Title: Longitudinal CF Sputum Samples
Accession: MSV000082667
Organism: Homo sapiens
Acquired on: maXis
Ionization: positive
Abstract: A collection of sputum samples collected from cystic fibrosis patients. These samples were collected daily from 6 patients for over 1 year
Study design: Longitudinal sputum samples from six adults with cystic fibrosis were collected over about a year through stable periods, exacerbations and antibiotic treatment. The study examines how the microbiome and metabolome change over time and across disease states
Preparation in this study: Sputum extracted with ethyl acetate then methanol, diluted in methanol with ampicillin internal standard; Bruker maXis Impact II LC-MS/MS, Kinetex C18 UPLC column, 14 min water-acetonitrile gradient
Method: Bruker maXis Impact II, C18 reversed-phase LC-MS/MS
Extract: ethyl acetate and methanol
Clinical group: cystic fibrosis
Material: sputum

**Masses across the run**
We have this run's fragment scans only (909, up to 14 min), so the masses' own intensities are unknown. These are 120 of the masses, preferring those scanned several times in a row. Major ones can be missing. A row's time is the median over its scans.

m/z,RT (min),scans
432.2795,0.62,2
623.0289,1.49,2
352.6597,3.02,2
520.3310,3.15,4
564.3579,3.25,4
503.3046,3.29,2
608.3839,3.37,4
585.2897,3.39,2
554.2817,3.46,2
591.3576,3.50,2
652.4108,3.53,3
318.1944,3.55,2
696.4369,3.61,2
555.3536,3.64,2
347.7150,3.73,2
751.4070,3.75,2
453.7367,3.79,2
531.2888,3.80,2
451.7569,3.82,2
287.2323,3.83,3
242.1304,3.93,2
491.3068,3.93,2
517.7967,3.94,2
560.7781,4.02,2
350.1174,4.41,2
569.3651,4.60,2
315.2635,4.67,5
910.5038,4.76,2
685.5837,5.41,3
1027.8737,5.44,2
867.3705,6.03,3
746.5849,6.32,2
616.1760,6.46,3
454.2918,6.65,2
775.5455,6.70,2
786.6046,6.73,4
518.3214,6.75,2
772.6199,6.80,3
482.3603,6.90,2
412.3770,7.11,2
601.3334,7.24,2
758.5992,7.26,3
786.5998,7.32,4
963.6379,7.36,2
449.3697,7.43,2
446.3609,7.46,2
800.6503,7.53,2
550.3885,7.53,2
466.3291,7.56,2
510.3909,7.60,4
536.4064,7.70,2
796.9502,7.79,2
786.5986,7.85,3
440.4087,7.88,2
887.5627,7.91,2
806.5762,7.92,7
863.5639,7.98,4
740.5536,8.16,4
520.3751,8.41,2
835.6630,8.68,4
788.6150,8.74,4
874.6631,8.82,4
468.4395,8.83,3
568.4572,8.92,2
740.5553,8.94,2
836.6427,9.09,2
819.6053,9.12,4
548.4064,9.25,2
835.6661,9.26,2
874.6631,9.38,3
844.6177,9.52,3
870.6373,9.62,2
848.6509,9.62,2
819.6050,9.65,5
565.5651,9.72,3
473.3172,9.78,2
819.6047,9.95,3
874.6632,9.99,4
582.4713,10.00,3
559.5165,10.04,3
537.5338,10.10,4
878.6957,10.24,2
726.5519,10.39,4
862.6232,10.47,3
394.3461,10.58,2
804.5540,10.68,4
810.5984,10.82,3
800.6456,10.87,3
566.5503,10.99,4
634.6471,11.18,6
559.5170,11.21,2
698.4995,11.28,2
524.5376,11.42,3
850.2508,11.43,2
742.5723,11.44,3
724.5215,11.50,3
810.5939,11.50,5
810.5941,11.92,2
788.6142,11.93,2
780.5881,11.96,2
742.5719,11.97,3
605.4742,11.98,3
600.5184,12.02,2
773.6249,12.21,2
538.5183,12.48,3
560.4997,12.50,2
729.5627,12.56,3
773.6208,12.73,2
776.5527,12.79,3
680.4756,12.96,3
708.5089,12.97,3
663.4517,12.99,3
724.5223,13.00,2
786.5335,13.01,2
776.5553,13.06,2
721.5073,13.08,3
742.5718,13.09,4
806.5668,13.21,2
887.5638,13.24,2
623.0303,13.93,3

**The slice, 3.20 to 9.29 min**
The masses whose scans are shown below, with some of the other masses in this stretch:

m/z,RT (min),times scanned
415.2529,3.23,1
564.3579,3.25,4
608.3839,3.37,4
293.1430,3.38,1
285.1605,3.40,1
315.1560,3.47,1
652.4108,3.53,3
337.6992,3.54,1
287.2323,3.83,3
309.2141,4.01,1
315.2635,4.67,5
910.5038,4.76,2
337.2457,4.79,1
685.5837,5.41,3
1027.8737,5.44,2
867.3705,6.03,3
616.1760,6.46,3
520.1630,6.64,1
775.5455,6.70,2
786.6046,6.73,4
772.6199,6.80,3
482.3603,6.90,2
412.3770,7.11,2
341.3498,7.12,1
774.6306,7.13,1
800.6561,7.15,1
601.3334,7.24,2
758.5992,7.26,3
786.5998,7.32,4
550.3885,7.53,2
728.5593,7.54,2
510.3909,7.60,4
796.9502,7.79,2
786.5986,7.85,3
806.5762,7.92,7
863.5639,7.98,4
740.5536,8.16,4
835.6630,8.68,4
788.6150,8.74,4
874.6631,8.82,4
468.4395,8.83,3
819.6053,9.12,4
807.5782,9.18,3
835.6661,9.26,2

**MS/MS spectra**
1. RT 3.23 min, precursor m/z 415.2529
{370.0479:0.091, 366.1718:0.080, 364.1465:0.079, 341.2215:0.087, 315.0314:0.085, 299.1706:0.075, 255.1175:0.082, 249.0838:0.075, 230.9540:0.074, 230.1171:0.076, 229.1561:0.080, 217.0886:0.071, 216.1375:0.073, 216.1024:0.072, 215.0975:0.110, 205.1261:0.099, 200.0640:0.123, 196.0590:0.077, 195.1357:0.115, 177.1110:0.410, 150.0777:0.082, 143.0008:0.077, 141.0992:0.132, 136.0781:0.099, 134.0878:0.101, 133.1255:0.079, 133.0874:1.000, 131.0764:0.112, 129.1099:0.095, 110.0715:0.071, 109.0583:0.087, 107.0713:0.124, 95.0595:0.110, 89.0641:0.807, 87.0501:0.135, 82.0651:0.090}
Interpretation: Ion formula C18H39O10+; adduct and structure open.

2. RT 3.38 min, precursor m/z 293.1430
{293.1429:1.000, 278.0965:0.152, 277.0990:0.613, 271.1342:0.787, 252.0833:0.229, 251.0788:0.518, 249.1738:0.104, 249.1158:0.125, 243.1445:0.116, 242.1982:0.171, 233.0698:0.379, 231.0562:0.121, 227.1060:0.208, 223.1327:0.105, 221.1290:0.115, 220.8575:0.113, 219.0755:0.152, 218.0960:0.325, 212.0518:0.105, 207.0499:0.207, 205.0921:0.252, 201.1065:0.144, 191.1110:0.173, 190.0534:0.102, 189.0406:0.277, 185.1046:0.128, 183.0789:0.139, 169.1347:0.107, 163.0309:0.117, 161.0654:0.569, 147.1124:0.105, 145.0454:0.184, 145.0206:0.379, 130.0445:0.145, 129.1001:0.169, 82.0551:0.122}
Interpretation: Likely calcium adduct ion: CaC15H25O3+.

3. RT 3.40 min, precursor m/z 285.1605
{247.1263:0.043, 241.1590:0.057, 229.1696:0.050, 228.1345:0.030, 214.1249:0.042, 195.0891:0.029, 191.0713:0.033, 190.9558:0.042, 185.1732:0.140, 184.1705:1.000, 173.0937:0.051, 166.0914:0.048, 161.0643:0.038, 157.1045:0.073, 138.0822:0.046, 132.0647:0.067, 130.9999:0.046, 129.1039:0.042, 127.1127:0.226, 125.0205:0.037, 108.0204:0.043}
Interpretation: Small ions: 127.1127 C8H15O+. No formula scored well. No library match.

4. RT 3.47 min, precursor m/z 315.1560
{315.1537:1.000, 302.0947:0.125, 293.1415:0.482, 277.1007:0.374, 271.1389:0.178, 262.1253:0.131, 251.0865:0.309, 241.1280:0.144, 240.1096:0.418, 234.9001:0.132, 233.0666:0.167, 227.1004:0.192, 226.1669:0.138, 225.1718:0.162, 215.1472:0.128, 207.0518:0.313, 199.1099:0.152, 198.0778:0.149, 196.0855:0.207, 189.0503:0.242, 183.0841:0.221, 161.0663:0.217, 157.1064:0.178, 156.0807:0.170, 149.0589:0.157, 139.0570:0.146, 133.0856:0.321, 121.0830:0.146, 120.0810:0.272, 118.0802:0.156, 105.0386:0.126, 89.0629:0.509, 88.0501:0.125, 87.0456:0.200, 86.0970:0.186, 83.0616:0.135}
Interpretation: Small ions: 156.0807 C11H10N+, 120.0810 C8H10N+, 86.0970 C5H12N+, 83.0616 C4H7N2+. Commonly read as 120.0810 (phenylalanine immonium), 86.0970 (leucine or isoleucine immonium), though other structures fit. No formula scored well. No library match.

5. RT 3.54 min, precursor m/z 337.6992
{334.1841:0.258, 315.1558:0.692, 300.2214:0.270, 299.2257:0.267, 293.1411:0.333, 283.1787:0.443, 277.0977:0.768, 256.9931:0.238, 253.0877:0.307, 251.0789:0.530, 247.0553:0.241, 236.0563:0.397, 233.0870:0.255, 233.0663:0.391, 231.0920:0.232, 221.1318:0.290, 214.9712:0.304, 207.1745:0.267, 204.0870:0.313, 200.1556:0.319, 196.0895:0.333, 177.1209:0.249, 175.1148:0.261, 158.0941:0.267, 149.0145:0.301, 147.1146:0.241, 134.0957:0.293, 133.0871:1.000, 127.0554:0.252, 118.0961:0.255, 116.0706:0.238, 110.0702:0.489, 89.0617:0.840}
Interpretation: Small ions: 118.0961 C4H12N3O+, 116.0706 C5H10NO2+. No formula scored well. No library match.

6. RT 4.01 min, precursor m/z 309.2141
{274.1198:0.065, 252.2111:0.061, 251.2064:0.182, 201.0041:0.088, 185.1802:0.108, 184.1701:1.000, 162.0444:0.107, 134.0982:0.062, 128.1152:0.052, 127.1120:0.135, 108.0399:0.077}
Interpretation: [M+Na]+ of C15H30N2O3, probably carboxymethyl-dimethyl-[3-(octanoylamino)propyl]azanium, CCCCCCCC(=O)NCCC[N+](C)(C)CC(=O)[O-].
Structure candidates for C15H30N2O3 [M+Na]+, most likely first:
  carboxymethyl-dimethyl-[3-(octanoylamino)propyl]azanium, CCCCCCCC(=O)NCCC[N+](C)(C)CC(=O)[O-] (71%)
  none of these (29%)
Peak formulas, by exact mass:
  127.1120: C8H15O+
  184.1701: C11H22NO+
  251.2064: C13H28N2NaO+

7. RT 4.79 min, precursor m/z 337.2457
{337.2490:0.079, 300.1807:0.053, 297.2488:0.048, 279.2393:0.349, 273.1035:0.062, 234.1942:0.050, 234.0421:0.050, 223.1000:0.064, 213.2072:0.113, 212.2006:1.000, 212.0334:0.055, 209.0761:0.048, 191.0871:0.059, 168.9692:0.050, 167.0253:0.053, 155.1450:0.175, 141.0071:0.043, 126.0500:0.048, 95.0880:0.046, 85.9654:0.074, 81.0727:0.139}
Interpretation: Ion formula probably C17H34N2NaO3+.
Structure candidates for C17H34N2O3 [M+Na]+, most likely first:
  2-[3-(decanoylamino)propyl-dimethylazaniumyl]acetate, CCCCCCCCCC(=O)NCCC[N+](C)(C)CC(=O)[O-] (44%)
  none of these (56%)
Peak formulas, by exact mass:
  212.2006: C13H26NO+
  279.2393: C15H32N2NaO+
  337.2490: precursor

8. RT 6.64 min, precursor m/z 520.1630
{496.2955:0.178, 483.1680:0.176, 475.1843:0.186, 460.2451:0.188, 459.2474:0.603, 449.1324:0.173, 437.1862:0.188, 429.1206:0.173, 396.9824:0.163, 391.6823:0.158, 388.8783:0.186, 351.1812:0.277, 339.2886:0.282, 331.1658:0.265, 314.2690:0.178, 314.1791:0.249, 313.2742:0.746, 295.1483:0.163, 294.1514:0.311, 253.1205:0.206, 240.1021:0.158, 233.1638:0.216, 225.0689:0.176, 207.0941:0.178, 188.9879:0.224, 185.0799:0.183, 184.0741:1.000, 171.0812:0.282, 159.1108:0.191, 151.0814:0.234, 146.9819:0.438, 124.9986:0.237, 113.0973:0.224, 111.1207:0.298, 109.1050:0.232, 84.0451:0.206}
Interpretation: Small ions: 113.0973 C7H13O+, 84.0451 C4H6NO+. Commonly read as 84.0451 (glutamate or glutamine fragment), though other structures fit. No formula scored well. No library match.

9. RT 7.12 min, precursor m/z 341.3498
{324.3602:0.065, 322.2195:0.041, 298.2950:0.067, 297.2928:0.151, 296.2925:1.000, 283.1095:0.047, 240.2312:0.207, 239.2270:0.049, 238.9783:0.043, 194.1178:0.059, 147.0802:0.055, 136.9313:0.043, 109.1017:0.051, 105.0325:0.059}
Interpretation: Precursor loses C2H7N to 296.2925. Small ions: 109.1017 C8H13+. Candidate ion formulas, none certain: C21H45N2O+ 0.19. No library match.

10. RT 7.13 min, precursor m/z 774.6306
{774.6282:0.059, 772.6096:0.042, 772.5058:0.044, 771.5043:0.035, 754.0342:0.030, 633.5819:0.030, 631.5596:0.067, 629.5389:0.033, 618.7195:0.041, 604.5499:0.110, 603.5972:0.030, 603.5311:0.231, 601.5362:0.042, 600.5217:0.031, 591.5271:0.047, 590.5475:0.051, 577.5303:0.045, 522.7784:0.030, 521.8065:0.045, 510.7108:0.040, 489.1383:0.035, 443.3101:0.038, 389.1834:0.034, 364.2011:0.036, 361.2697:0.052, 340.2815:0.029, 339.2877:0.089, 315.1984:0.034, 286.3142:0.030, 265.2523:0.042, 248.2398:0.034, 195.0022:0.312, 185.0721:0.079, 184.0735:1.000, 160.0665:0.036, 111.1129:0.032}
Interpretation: Likely the lipid PC O-36:1 (C44H88NO7P, [M+H]+).
Peak formulas, by exact mass:
  265.2523: C18H33O+
  339.2877: C21H39O3+
  361.2697: C23H37O3+
  590.5475: C38H72NO3+
  774.6282: precursor

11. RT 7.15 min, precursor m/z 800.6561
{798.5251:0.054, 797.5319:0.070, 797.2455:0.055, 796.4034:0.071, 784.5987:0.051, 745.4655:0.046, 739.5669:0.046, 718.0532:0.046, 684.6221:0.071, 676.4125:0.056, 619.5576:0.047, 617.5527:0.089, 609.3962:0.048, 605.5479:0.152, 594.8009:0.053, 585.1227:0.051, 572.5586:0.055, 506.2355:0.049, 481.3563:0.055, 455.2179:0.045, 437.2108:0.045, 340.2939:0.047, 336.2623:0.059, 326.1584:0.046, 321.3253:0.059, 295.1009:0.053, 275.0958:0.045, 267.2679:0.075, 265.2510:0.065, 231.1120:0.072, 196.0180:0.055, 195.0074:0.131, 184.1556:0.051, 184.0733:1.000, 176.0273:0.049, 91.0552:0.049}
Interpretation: Tentatively the lipid PC O-38:2 (C46H90NO7P, [M+H]+). This scan alone may not settle the call.
Peak formulas, by exact mass:
  91.0552: C7H7+
  231.1120: C11H20O3P+
  265.2510: C18H33O+
  267.2679: C18H35O+
  336.2623: C17H39NO3P+
  572.5586: C35H74NO4+
  605.5479: C39H73O4+
  617.5527: C40H73O4+

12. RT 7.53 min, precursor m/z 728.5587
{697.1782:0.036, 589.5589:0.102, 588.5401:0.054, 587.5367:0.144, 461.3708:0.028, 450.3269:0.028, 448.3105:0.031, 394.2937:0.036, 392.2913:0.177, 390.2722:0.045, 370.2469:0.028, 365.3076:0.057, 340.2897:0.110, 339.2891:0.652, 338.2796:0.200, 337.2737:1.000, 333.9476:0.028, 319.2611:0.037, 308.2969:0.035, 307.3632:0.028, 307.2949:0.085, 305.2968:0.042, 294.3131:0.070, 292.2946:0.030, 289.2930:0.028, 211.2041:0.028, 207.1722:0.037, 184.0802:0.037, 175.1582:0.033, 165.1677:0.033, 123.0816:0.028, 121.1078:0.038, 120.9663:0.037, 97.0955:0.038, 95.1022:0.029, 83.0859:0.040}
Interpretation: Ion C41H79NO7P+, likely [M+H]+ of C41H78NO7P; structure open.
Peak formulas, by exact mass:
  294.3131: C20H40N+
  337.2737: C21H37O3+
  339.2891: C21H39O3+
  390.2722: C20H41NO4P+
  587.5367: C39H71O3+
  589.5589: C39H73O3+

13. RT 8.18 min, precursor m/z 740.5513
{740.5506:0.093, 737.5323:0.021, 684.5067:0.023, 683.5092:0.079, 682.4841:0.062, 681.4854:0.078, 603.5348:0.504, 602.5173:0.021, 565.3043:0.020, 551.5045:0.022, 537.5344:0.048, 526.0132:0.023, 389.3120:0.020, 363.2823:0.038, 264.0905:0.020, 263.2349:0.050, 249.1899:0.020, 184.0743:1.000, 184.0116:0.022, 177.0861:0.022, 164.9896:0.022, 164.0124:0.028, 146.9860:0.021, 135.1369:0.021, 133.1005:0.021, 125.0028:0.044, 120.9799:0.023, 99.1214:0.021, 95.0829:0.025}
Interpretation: Ion formula probably C40H80NNaO7P+. This scan alone may not settle the call.
Peak formulas, by exact mass:
  681.4854: C37H71NaO7P+
  740.5506: precursor

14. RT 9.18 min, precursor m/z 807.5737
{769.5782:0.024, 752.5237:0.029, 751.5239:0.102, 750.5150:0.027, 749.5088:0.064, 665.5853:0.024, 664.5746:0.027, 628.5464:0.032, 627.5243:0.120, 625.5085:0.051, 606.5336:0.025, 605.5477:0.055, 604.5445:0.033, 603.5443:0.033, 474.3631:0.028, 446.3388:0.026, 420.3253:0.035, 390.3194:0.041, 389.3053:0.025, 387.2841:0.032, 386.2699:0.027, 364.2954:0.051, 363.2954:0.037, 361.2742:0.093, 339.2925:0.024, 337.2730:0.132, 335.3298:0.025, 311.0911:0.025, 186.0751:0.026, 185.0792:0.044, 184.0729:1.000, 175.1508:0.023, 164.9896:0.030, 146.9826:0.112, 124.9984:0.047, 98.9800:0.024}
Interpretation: Tentatively the lipid PC 38:6 (C46H80NO8P, [M+H]+). What was isolated is the M+1 isotope of that ion.

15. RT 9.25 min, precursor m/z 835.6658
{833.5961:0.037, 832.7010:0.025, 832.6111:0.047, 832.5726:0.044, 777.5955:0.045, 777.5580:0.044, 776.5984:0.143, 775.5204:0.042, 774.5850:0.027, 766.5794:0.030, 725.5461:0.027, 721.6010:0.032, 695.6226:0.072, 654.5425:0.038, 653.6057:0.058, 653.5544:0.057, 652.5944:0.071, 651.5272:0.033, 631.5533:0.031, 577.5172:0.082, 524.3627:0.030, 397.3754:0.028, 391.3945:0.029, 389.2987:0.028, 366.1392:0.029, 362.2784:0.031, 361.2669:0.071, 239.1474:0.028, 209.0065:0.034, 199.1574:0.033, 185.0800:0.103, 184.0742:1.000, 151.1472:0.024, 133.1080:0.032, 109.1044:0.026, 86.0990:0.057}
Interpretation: Ion C49H92N2O6P+, likely [M+H]+ of C49H91N2O6P; structure open.
Peak formulas, by exact mass:
  776.5984: C46H83NO6P+
  777.5955: C45H82N2O6P+

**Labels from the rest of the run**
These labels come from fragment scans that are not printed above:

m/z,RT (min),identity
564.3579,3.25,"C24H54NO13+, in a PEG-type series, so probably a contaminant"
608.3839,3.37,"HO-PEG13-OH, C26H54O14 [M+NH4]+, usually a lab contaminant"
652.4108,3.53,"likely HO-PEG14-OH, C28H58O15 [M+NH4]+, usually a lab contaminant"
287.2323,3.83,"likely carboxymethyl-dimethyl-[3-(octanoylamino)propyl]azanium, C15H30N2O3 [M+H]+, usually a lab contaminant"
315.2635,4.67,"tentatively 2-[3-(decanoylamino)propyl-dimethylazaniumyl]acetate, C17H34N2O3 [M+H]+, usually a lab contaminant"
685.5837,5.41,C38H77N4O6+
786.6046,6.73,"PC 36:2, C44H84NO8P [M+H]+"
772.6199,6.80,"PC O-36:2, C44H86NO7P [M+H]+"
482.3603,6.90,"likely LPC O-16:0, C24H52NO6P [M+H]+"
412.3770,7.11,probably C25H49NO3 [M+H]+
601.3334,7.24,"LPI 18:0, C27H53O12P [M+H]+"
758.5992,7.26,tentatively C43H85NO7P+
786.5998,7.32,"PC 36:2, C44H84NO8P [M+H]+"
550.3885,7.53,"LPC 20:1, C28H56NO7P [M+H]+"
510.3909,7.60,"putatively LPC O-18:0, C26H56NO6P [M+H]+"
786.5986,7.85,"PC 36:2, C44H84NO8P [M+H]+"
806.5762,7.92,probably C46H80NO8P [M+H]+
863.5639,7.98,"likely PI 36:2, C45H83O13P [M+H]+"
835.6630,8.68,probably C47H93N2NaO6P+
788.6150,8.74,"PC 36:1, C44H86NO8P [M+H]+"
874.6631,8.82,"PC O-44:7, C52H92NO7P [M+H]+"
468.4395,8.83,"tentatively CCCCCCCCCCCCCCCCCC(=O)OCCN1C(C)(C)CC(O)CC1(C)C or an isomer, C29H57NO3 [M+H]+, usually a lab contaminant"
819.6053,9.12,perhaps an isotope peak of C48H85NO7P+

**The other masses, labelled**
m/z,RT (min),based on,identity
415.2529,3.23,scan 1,"probably C18H39O10+, in a PEG-type series, so probably a contaminant"
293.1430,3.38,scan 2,probably a calcium adduct ion
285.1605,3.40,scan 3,unlabelled
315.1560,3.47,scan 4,unlabelled
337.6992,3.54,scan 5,unlabelled
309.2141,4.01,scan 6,"likely carboxymethyl-dimethyl-[3-(octanoylamino)propyl]azanium, C15H30N2O3 [M+Na]+, usually a lab contaminant"
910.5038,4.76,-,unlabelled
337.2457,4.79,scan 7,tentatively C17H34N2NaO3+
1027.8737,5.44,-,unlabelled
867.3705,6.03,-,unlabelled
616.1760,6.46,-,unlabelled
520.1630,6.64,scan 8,unlabelled
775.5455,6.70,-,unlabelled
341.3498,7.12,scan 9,unlabelled
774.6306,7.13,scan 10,"likely PC O-36:1, C44H88NO7P [M+H]+"
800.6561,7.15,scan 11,"tentatively PC O-38:2, C46H90NO7P [M+H]+"
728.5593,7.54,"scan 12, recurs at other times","probably C41H78NO7P [M+H]+ (perhaps background, or a peak's tail)"
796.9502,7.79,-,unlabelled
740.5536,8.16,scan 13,tentatively C40H80NNaO7P+
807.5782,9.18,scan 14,perhaps an isotope peak of C46H81NO8P+
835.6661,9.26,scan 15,probably C49H91N2O6P [M+H]+